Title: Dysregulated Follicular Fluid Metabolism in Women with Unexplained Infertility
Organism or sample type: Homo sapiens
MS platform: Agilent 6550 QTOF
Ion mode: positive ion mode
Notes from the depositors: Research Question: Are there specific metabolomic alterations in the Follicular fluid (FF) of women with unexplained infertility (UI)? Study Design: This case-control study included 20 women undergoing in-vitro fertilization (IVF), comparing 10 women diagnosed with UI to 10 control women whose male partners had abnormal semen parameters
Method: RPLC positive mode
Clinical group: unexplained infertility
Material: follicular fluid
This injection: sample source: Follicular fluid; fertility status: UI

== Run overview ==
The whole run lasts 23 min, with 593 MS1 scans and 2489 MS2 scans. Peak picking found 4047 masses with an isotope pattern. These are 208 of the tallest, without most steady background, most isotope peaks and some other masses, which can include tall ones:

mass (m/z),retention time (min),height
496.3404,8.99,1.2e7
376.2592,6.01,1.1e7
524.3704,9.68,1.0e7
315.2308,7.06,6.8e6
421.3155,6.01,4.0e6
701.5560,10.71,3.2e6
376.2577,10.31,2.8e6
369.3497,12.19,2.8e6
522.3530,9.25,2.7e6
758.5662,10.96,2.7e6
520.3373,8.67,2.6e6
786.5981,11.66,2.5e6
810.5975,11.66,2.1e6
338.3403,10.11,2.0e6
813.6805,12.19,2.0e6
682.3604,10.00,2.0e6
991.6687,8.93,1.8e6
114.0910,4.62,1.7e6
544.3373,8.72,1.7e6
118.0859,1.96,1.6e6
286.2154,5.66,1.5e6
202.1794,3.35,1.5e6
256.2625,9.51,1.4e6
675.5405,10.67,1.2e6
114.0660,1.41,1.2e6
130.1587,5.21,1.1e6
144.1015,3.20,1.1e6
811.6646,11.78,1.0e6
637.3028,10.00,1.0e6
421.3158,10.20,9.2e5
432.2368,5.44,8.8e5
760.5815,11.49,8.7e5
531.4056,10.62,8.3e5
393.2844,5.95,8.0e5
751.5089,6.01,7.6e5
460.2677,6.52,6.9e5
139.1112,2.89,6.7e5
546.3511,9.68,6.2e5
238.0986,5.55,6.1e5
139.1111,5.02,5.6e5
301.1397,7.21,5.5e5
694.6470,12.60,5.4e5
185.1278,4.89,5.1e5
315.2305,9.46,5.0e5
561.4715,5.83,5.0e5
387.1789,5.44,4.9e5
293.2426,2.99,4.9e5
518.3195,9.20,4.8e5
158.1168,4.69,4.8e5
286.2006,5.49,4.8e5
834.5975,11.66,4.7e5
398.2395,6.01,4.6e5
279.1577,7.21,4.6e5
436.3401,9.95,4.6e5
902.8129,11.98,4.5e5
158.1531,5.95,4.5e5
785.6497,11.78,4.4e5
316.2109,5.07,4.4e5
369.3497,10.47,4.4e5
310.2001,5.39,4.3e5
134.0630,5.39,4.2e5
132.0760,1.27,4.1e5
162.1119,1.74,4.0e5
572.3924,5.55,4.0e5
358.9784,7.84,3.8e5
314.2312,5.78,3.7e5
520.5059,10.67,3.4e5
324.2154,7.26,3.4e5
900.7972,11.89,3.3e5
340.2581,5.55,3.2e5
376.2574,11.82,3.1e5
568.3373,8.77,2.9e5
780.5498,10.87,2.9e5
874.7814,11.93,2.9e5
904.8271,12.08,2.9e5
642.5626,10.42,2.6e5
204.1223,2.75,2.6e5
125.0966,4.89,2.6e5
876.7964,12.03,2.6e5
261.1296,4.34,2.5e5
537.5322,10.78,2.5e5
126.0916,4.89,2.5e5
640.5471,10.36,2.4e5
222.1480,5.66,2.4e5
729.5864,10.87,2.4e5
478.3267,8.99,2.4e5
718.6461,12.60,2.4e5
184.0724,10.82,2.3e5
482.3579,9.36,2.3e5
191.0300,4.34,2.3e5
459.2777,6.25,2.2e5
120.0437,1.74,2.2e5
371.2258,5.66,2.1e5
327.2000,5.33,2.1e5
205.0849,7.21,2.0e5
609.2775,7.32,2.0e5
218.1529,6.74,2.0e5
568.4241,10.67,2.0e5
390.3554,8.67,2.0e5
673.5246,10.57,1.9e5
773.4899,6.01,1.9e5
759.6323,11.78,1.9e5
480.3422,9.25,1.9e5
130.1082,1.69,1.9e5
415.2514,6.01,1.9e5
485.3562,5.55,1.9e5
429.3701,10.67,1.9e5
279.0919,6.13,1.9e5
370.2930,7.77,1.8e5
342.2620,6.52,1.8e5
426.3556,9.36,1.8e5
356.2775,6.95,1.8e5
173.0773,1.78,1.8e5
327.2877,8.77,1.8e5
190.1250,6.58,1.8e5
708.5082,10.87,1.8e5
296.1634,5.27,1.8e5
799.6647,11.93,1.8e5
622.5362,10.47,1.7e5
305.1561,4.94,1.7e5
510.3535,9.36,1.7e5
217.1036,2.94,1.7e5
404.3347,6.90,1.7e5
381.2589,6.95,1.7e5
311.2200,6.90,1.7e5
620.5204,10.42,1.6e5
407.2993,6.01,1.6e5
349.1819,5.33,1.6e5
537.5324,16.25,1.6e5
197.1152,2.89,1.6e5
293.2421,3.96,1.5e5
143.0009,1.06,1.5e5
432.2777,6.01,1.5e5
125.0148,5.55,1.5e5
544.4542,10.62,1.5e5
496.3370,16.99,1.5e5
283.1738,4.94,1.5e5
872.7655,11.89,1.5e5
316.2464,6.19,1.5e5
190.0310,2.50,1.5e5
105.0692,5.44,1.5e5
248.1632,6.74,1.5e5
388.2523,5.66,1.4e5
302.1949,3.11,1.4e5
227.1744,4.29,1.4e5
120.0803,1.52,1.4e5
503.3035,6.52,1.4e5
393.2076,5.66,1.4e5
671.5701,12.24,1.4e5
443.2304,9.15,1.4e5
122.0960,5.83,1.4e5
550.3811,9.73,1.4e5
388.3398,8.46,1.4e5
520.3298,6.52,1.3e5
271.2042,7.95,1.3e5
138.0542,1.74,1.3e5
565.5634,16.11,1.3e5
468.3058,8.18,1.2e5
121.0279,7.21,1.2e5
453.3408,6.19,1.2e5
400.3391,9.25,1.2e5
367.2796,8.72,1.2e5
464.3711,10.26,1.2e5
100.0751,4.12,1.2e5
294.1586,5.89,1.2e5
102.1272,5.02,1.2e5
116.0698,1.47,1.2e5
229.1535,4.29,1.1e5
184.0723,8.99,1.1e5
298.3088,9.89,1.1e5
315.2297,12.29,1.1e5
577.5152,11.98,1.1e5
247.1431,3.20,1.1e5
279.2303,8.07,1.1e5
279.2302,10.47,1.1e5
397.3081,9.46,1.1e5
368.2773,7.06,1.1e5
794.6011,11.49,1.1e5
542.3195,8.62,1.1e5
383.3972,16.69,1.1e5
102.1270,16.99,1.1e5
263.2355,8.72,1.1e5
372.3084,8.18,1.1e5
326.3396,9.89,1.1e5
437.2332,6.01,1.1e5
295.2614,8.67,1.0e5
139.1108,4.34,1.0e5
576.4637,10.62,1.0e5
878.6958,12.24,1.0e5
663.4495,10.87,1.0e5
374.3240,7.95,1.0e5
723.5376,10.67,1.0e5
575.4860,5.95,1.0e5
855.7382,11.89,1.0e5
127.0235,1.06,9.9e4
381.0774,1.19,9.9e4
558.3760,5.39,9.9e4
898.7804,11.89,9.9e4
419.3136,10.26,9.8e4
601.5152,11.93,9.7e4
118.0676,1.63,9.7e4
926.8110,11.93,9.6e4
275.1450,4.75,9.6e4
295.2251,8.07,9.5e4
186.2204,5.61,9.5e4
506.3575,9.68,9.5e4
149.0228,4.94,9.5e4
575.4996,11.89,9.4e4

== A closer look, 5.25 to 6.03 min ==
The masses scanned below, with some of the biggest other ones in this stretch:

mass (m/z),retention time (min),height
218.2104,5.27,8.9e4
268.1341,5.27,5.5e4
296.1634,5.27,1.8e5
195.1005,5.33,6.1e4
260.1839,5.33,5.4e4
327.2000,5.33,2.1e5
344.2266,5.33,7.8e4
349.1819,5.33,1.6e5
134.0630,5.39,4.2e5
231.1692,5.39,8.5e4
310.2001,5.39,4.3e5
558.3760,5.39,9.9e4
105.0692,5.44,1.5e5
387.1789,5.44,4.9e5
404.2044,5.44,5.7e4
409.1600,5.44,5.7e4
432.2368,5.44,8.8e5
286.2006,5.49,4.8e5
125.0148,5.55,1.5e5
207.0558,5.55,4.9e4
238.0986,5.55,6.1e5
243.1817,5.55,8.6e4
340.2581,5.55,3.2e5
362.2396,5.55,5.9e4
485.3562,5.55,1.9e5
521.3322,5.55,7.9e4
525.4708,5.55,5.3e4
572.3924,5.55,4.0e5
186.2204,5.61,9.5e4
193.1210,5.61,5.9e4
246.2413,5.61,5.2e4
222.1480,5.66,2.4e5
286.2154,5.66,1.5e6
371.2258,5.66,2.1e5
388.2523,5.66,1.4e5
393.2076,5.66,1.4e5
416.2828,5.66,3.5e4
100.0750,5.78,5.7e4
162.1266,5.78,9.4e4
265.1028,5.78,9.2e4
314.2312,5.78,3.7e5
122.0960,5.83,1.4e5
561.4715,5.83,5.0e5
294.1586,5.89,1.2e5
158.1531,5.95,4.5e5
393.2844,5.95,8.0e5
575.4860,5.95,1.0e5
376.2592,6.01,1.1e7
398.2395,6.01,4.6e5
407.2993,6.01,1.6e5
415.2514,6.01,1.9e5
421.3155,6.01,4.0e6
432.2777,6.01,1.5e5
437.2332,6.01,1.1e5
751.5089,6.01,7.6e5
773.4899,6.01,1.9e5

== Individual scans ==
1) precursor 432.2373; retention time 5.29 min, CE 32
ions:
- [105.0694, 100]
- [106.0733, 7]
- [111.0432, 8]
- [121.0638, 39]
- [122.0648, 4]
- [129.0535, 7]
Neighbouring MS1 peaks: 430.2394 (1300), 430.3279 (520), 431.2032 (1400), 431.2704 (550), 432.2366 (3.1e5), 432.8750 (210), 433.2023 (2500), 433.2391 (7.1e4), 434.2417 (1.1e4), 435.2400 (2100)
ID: Likely formula C24H30O6 ([M+NH4]+, ion C24H34NO6+). (p = 0.99).
Peak assignments:
- 105.0694: C8H9+
- 111.0432: C6H7O2+
- 121.0638: C8H9O+
- 129.0535: C6H9O3+

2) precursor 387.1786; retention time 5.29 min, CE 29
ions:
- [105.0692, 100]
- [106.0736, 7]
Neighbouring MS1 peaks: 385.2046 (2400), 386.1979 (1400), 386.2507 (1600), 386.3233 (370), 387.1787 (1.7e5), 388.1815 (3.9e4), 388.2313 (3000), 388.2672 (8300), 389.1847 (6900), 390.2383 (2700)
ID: [M+H]+ of C22H26O6; best candidate, uncertain: Cc1ccc(C2OC3COC(c4ccc(C)cc4)OC3C(C(O)CO)O2)cc1. (p = 0.59).
Peak assignments:
- 105.0692: C8H9+
Possible structures for C22H26O6 [M+H]+ (probability):
- Cc1ccc(C2OC3COC(c4ccc(C)cc4)OC3C(C(O)CO)O2)cc1 0.59
- something else 0.41

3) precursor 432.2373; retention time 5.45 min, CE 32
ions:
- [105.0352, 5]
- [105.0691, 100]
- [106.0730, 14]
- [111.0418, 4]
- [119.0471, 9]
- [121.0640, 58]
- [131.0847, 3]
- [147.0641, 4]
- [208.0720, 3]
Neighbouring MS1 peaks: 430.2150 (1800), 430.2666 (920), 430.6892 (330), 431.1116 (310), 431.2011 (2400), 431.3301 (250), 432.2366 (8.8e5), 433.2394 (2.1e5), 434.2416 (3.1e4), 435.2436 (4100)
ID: Likely formula C24H30O6 ([M+NH4]+, ion C24H34NO6+). (p = 0.98).
Peak assignments:
- 105.0691: C8H9+
- 121.0640: C8H9O+

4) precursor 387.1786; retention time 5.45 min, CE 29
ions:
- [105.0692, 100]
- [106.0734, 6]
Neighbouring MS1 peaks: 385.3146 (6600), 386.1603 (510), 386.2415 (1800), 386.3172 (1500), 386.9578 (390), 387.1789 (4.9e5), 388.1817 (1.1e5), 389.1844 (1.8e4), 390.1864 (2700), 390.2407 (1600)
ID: [M+H]+ of C22H26O6; best candidate, uncertain: Cc1ccc(C2OC3COC(c4ccc(C)cc4)OC3C(C(O)CO)O2)cc1. (p = 0.51).
Peak assignments:
- 105.0692: C8H9+
Possible structures for C22H26O6 [M+H]+ (probability):
- Cc1ccc(C2OC3COC(c4ccc(C)cc4)OC3C(C(O)CO)O2)cc1 0.51
- Cc1ccc(C2OCC(C3OC(c4ccc(C)cc4)OC3C(O)CO)O2)cc1 0.05
- Cc1ccc(C2OCC(C(O)C(O)C3COC(c4ccc(C)cc4)O3)O2)cc1 0.04
- something else 0.40

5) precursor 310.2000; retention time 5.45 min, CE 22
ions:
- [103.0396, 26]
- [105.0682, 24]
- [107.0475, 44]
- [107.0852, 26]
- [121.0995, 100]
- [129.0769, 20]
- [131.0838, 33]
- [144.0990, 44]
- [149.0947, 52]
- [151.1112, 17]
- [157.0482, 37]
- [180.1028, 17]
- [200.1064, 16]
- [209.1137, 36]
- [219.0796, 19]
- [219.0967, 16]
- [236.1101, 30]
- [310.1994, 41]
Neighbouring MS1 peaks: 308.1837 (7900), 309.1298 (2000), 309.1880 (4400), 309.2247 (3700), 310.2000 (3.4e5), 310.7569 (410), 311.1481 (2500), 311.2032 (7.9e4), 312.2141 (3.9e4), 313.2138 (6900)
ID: Composition C17H28NO4+; not identified further. A better scan would help confirm this.

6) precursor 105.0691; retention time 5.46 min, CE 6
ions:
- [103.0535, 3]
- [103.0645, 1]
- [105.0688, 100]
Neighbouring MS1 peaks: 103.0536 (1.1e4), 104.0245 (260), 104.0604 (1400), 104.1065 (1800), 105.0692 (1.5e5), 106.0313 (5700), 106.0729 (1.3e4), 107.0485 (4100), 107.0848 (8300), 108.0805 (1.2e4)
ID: Comes out with scan 2, which has this ion among its fragments, so it may be a piece broken off in the ion source. Without that clue: Composition C8H9+; not identified further.

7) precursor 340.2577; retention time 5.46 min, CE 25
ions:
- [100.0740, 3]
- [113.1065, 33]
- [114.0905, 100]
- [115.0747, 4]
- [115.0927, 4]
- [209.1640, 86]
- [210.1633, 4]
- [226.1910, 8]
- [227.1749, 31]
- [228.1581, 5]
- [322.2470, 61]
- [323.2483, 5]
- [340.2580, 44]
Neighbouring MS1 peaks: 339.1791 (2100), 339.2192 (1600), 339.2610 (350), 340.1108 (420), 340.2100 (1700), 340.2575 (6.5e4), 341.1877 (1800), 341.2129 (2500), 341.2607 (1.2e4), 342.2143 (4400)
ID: Likely formula C18H33N3O3 ([M+H]+, ion C18H34N3O3+). (p = 0.89). Likely class: Lactams.
Peak assignments:
- 113.1065: C6H13N2+
- 114.0905: C6H12NO+
- 209.1640: C12H21N2O+ loss of C6H13NO2
- 226.1910: C12H24N3O+ loss of C6H10O2
- 227.1749: C12H23N2O2+ loss of C6H11NO
- 228.1581: C12H22NO3+ loss of C6H12N2
- 322.2470: C18H32N3O2+ loss of H2O
- 340.2580: C18H34N3O3+ (precursor)
Possible structures for C18H33N3O3 [M+H]+ (probability):
- O=C1CCCCCNC(=O)CCCCCNC(=O)CCCCCN1 0.56
- something else 0.44

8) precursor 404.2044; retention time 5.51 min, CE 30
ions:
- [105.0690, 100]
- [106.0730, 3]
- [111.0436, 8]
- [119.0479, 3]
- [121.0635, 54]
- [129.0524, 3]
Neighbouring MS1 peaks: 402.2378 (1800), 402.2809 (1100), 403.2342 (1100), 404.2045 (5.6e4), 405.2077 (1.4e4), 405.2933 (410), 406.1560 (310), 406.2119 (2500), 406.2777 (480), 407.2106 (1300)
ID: This mass peaks at the same time as that of scan 2, and the two masses fit one molecule, C22H26O6, as [M+H]+ there and [M+NH4]+ here. So this ion is probably C22H30NO6+.
Peak assignments:
- 105.0690: C8H9+
- 111.0436: C6H7O2+
- 121.0635: C8H9O+
Possible structures for C22H26O6 [M+NH4]+ (probability):
- Cc1ccc(C2OC3COC(c4ccc(C)cc4)OC3C(C(O)CO)O2)cc1 0.47
- Cc1ccc(C2OCC(C(O)C(O)C3COC(c4ccc(C)cc4)O3)O2)cc1 0.09
- Cc1ccccc1C1OC2COC(c3ccccc3C)OC2C(C(O)CO)O1 0.04
- Cc1ccc(C2OCC(C3OC(c4ccc(C)cc4)OC3C(O)CO)O2)cc1 0.03
- something else 0.37

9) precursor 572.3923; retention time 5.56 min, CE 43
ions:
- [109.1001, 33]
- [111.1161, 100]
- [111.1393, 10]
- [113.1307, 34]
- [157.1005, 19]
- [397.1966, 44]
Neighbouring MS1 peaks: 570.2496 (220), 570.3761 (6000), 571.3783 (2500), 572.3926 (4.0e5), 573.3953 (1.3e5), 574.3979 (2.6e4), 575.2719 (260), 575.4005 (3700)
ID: Fragments with one fitting formula: 157.1005 C12H13+, 111.1161 C8H15+, 109.1001 C8H13+.

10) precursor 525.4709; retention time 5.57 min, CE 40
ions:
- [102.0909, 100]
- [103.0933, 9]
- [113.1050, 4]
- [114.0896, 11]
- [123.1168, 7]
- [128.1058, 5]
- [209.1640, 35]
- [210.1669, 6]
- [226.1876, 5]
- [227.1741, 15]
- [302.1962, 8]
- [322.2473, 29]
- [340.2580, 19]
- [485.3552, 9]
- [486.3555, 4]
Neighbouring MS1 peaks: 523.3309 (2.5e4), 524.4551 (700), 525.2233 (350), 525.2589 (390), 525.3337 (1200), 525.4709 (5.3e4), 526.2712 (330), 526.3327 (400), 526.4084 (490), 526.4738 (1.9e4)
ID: Fragments with one fitting formula: 123.1168 C9H15+, 102.0909 C5H12NO+. Candidate ion formulas, none certain: C30H61N4O3+ 0.15.

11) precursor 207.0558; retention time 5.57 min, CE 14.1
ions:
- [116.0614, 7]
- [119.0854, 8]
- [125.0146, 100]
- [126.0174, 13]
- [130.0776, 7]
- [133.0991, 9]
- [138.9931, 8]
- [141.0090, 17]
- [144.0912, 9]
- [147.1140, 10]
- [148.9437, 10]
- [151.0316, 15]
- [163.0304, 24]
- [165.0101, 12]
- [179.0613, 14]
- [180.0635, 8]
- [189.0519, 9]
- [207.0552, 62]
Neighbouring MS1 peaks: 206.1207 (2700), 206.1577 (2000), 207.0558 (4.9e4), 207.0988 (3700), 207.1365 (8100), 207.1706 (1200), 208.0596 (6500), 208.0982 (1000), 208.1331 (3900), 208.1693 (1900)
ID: Composition C12H12ClO+; not identified further. Possibly formed in the source. (p = 0.98).
Peak assignments:
- 119.0854: C9H11+ loss of C3HClO
- 125.0146: C7H6Cl+ loss of C5H6O
- 138.9931: C7H4ClO+ loss of C5H8
- 141.0090: C7H6ClO+ loss of C5H6
- 163.0304: C10H8Cl+ loss of C2H4O
- 165.0101: C9H6ClO+ loss of C3H6
- 179.0613: C11H12Cl+ loss of CO
- 207.0552: C12H12ClO+ (precursor)

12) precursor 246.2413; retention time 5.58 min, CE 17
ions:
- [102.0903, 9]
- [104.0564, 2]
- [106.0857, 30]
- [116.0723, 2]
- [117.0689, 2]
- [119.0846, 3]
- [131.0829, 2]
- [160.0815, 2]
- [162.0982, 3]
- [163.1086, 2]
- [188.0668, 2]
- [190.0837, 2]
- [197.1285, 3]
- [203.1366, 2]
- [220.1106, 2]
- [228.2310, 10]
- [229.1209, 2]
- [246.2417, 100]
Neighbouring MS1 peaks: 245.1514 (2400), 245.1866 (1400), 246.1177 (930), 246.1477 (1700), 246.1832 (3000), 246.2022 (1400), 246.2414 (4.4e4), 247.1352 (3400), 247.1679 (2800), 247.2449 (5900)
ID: Composition C14H32NO2+; not identified further. (p = 0.98).
Peak assignments:
- 102.0903: C5H12NO+ loss of C9H20O
- 106.0857: C4H12NO2+ loss of C10H20
- 228.2310: C14H30NO+ loss of H2O
- 246.2417: C14H32NO2+ (precursor)

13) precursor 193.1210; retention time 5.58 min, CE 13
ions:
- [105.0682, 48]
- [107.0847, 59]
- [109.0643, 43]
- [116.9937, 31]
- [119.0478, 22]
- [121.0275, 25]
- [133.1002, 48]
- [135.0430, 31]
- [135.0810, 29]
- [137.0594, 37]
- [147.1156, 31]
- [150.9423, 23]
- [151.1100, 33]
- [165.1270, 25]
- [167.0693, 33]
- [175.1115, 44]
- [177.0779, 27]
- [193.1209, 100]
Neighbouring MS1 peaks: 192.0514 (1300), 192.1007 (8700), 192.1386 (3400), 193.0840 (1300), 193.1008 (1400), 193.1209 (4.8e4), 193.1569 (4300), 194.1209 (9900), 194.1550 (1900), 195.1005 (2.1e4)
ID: Neutral losses: H2O to 175.1115, C2H2O to 151.1100, C4H8 to 137.0594, C2H4O2 to 133.1002. Fragments with one fitting formula: 165.1270 C11H17O+, 147.1156 C11H15+, 137.0594 C8H9O2+, 133.1002 C10H13+, 109.0643 C7H9O+, 107.0847 C8H11+.

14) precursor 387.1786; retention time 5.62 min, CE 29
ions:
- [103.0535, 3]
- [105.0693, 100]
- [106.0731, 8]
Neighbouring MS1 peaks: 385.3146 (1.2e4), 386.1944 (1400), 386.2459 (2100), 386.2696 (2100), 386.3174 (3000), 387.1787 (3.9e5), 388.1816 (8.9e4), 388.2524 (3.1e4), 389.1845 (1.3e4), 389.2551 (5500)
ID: [M+H]+ of C22H26O6; best candidate, uncertain: Cc1ccc(C2OC3COC(c4ccc(C)cc4)OC3C(C(O)CO)O2)cc1. (p = 0.59).
Peak assignments:
- 105.0693: C8H9+
Possible structures for C22H26O6 [M+H]+ (probability):
- Cc1ccc(C2OC3COC(c4ccc(C)cc4)OC3C(C(O)CO)O2)cc1 0.59
- something else 0.41

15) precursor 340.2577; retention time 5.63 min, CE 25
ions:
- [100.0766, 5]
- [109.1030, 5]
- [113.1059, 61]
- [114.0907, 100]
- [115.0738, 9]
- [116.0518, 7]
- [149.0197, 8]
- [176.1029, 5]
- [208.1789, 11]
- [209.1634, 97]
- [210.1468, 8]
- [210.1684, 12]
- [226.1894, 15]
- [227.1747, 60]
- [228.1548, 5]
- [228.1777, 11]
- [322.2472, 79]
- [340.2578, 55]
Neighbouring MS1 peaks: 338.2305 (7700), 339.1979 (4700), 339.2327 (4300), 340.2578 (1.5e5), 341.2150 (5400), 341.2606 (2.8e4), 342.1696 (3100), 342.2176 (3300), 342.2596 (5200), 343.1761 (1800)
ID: Composition C18H34N3O3+; not identified further. (p = 0.99). Likely class: Lactams.
Peak assignments:
- 113.1059: C6H13N2+
- 114.0907: C6H12NO+
- 115.0738: C6H11O2+
- 176.1029: C6H14N3O3+ loss of C12H20
- 208.1789: C12H22N3+ loss of C6H12O3
- 209.1634: C12H21N2O+ loss of C6H13NO2
- 210.1468: C12H20NO2+ loss of C6H14N2O
- 226.1894: C12H24N3O+ loss of C6H10O2
- 227.1747: C12H23N2O2+ loss of C6H11NO
- 322.2472: C18H32N3O2+ loss of H2O
- 340.2578: C18H34N3O3+ (precursor)

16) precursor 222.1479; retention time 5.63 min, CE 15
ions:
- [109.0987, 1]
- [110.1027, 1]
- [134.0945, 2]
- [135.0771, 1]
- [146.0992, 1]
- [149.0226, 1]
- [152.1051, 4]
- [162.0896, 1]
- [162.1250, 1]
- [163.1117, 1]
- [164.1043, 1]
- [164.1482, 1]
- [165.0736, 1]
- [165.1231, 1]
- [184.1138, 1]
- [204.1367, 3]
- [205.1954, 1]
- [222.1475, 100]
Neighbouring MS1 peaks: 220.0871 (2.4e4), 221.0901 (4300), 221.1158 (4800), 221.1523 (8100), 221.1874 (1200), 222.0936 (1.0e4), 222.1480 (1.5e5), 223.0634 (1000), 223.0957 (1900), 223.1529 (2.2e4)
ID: Tentative composition C13H20NO2+. A better scan would help confirm this.

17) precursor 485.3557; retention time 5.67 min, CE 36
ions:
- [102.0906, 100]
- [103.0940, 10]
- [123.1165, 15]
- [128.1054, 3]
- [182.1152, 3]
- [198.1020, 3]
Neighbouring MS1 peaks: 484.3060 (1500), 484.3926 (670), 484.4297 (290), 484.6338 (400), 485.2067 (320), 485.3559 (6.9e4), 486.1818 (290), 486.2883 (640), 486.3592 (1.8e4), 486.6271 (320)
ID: Composition C26H49N2O6+; not identified further. (p = 0.99).
Peak assignments:
- 102.0906: C5H12NO+
- 123.1165: C9H15+

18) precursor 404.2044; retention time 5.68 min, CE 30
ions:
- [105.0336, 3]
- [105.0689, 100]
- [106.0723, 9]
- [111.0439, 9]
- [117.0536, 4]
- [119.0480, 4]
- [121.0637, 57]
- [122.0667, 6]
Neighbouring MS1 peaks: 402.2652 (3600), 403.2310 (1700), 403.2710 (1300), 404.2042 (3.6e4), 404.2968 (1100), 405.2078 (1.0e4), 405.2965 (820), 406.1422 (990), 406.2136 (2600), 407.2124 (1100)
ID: This mass peaks at the same time as that of scan 2, and together they fit one molecule, C22H26O6, as [M+H]+ there and [M+NH4]+ here. That would make the ion C22H30NO6+.
Peak assignments:
- 105.0689: C8H9+
- 111.0439: C6H7O2+
- 121.0637: C8H9O+
Possible structures for C22H26O6 [M+NH4]+ (probability):
- Cc1ccc(C2OC3COC(c4ccc(C)cc4)OC3C(C(O)CO)O2)cc1 0.47
- Cc1ccc(C2OCC(C(O)C(O)C3COC(c4ccc(C)cc4)O3)O2)cc1 0.09
- Cc1ccccc1C1OC2COC(c3ccccc3C)OC2C(C(O)CO)O1 0.04
- Cc1ccc(C2OCC(C3OC(c4ccc(C)cc4)OC3C(O)CO)O2)cc1 0.03
- something else 0.37

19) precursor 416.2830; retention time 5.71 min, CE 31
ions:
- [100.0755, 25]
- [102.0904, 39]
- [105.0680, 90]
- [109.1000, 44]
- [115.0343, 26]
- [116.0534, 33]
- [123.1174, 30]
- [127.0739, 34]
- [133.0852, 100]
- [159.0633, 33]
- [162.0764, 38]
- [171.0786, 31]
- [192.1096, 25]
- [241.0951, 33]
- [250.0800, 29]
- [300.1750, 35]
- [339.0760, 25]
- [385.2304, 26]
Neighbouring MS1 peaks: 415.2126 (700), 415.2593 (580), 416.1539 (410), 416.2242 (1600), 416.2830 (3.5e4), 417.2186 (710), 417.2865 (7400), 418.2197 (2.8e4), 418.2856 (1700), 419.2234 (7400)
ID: Fragments with one fitting formula: 162.0764 C7H8N5+, 133.0852 C6H13O3+, 109.1000 C8H13+, 100.0755 C5H10NO+. Often a marker: 133.0852 (polyethylene glycol unit); isomers are possible.

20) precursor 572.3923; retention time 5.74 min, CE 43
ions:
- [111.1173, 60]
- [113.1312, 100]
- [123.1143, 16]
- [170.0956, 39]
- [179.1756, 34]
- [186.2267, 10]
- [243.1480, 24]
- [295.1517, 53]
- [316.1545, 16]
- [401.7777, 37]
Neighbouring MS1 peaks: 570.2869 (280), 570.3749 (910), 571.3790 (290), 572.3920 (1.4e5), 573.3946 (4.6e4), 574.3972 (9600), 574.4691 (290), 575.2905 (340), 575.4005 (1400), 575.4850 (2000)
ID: Fragments with one fitting formula: 170.0956 C12H12N+, 113.1312 C8H17+.

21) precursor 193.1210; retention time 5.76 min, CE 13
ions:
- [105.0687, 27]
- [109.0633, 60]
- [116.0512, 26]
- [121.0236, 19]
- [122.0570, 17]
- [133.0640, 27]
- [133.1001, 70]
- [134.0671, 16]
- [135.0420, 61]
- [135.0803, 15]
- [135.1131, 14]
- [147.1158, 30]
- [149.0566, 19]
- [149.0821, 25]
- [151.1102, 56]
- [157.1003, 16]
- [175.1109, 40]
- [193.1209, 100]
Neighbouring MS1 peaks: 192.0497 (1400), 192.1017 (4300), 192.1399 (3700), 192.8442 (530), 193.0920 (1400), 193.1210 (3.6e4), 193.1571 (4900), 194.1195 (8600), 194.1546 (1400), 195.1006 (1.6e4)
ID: Composition C12H17O2+; not identified further.

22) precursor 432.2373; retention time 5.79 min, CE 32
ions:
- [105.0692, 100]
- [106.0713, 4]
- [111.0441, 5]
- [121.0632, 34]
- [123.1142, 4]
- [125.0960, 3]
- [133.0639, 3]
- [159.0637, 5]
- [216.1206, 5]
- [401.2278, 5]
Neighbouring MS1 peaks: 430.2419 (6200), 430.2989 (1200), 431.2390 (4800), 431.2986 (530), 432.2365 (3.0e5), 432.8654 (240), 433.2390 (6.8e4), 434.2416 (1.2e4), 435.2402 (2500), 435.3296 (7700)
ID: Likely formula C24H30O6 ([M+NH4]+, ion C24H34NO6+). (p = 0.95).
Peak assignments:
- 105.0692: C8H9+
- 111.0441: C6H7O2+
- 121.0632: C8H9O+
- 159.0637: C7H11O4+

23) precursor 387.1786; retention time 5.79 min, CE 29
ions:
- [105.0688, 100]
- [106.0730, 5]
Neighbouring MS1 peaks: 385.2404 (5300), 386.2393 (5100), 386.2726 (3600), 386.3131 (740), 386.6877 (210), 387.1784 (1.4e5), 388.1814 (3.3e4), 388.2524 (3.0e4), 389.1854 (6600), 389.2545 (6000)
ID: [M+H]+ of C22H26O6; best candidate, uncertain: Cc1ccc(C2OC3COC(c4ccc(C)cc4)OC3C(C(O)CO)O2)cc1. (p = 0.59).
Peak assignments:
- 105.0688: C8H9+
Possible structures for C22H26O6 [M+H]+ (probability):
- Cc1ccc(C2OC3COC(c4ccc(C)cc4)OC3C(C(O)CO)O2)cc1 0.59
- something else 0.41

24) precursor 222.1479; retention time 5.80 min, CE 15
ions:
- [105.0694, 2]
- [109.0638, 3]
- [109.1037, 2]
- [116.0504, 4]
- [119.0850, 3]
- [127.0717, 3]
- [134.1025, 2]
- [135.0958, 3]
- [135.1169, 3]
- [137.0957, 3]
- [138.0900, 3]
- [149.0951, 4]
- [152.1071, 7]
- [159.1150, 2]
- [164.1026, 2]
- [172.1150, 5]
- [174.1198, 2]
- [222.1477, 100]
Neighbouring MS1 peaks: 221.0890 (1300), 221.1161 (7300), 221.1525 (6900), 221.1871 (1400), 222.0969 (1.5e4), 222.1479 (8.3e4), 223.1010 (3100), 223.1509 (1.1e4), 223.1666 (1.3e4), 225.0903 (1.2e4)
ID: Tentative composition C13H20NO2+.

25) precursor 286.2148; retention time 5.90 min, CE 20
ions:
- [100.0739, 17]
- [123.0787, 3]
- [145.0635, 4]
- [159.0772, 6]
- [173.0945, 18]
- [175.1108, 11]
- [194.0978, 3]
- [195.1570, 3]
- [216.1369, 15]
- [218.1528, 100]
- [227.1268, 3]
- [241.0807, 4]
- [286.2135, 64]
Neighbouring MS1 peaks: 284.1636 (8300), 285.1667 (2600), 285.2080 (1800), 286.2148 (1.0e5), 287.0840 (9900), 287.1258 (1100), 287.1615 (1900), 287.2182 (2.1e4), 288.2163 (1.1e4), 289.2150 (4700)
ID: Tentative composition C19H28NO+. A better scan would help confirm this. (p = 0.85).
Peak assignments:
- 173.0945: C12H13O+ loss of C7H15N
- 175.1108: C12H15O+ loss of C7H13N
- 216.1369: C14H18NO+ loss of C5H10
- 218.1528: C14H20NO+ loss of C5H8
- 286.2135: C19H28NO+ (precursor)
Possible structures for C19H27NO [M+H]+ (probability):
- Pentazocine, CC(C)=CCN1CCC2(C)c3cc(O)ccc3CC1C2C 0.24
- CC(C)=CCN1C2CCCC(c3cccc(O)c3)(C2)C1C 0.11
- CC(C)=CCN1CCC2(C)c3cc(O)ccc3CCC2C1 0.04
- something else 0.61

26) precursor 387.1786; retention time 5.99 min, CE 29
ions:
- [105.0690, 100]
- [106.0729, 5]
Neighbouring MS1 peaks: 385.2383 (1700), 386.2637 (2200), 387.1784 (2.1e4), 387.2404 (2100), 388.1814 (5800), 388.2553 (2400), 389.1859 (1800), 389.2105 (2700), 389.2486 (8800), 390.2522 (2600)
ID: [M+H]+ of C22H26O6; best candidate, uncertain: Cc1ccc(C2OC3COC(c4ccc(C)cc4)OC3C(C(O)CO)O2)cc1. A better scan would help confirm this. (p = 0.51).
Peak assignments:
- 105.0690: C8H9+
Possible structures for C22H26O6 [M+H]+ (probability):
- Cc1ccc(C2OC3COC(c4ccc(C)cc4)OC3C(C(O)CO)O2)cc1 0.51
- Cc1ccc(C2OCC(C(O)C(O)C3COC(c4ccc(C)cc4)O3)O2)cc1 0.03
- something else 0.46

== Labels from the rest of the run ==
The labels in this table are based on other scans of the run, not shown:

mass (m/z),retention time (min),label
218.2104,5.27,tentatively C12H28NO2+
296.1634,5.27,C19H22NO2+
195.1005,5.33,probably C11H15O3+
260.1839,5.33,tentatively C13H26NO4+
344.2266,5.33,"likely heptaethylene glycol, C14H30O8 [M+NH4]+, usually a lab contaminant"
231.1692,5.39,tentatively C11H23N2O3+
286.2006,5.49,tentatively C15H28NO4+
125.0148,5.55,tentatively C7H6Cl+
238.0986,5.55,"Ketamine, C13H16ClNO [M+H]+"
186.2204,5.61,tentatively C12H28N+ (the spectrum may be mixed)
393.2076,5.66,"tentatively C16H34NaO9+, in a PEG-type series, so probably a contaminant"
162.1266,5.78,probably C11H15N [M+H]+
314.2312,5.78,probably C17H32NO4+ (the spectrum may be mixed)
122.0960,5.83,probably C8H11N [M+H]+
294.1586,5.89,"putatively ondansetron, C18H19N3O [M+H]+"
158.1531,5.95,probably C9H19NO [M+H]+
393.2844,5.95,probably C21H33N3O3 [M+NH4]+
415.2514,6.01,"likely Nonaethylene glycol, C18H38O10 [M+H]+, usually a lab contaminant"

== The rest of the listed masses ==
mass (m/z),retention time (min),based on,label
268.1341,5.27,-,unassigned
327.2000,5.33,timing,"probably [M+H]+ of the molecule that gives 344.2266 (likely heptaethylene glycol), usually a lab contaminant"
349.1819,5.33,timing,"probably [M+Na]+ of the molecule that gives 344.2266 (likely heptaethylene glycol), usually a lab contaminant"
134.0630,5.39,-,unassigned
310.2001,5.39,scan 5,probably C17H28NO4+
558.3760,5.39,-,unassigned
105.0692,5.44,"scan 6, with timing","C8H9+, probably an in-source fragment of the molecule that gives 387.1789 (C22H26O6)"
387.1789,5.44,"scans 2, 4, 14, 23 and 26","tentatively Cc1ccc(C2OC3COC(c4ccc(C)cc4)OC3C(C(O)CO)O2)cc1, C22H26O6 [M+H]+"
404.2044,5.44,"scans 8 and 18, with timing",probably [M+NH4]+ of the molecule that gives 387.1789 (C22H26O6)
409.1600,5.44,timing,probably [M+Na]+ of the molecule that gives 387.1789 (C22H26O6)
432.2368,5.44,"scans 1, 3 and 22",probably C24H30O6 [M+NH4]+
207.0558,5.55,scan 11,probably C12H12ClO+
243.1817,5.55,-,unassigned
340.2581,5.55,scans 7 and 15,probably C18H33N3O3 [M+H]+
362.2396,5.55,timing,probably [M+Na]+ of the molecule that gives 340.2581 (C18H33N3O3)
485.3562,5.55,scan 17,C26H49N2O6+
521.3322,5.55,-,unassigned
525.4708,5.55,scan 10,unassigned
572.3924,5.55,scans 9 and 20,unassigned
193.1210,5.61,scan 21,"probably C12H17O2+, in a PEG-type series, so probably a contaminant"
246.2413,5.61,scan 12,C14H32NO2+
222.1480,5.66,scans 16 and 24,tentatively C13H20NO2+
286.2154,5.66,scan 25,tentatively C19H28NO+
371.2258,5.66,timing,"probably [M+H]+ of the molecule that gives 393.2076 (tentatively C16H34O9), in a PEG-type series, so probably a contaminant"
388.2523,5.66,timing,"probably [M+NH4]+ of the molecule that gives 393.2076 (tentatively C16H34O9), in a PEG-type series, so probably a contaminant"
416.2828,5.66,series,"likely a PEG-type polymer or detergent, in a series with steps of C2H4O"
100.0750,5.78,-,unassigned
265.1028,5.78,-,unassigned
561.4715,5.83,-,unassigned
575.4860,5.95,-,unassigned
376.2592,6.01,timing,probably [M+H]+ of the molecule that gives 393.2844 (C21H33N3O3)
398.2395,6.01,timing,probably [M+Na]+ of the molecule that gives 393.2844 (C21H33N3O3)
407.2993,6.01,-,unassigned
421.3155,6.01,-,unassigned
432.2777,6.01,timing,"probably [M+NH4]+ of the molecule that gives 415.2514 (likely Nonaethylene glycol), usually a lab contaminant"
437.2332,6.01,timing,"probably [M+Na]+ of the molecule that gives 415.2514 (likely Nonaethylene glycol), usually a lab contaminant"
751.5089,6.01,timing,probably [2M+H]+ of the molecule that gives 393.2844 (C21H33N3O3)
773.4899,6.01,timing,probably [2M+Na]+ of the molecule that gives 393.2844 (C21H33N3O3)

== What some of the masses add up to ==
- At 5.33 min, 3 masses probably come from one molecule, likely heptaethylene glycol (C14H30O8), usually a lab contaminant: 344.2266 [M+NH4]+, 327.2000 [M+H]+ and 349.1819 [M+Na]+.
- At 5.44 min, 4 masses probably come from one molecule, tentatively Cc1ccc(C2OC3COC(c4ccc(C)cc4)OC3C(C(O)CO)O2)cc1 (C22H26O6): 387.1789 [M+H]+, 409.1600 [M+Na]+, 404.2044 [M+NH4]+ and 105.0692 fragment.
- At 5.55 min, 2 masses probably come from one molecule, C18H33N3O3: 340.2581 [M+H]+ and 362.2396 [M+Na]+.
- At 5.66 min, 3 masses probably come from one molecule, C16H34O9, in a PEG-type series, so probably a contaminant: 393.2076 [M+Na]+, 371.2258 [M+H]+ and 388.2523 [M+NH4]+.
- At 5.95 min, 5 masses probably come from one molecule, C21H33N3O3: 393.2844 [M+NH4]+, 376.2592 [M+H]+, 398.2395 [M+Na]+, 751.5089 [2M+H]+ and 773.4899 [2M+Na]+.
- At 6.01 min, 3 masses probably come from one molecule, likely Nonaethylene glycol (C18H38O10), usually a lab contaminant: 415.2514 [M+H]+, 437.2332 [M+Na]+ and 432.2777 [M+NH4]+.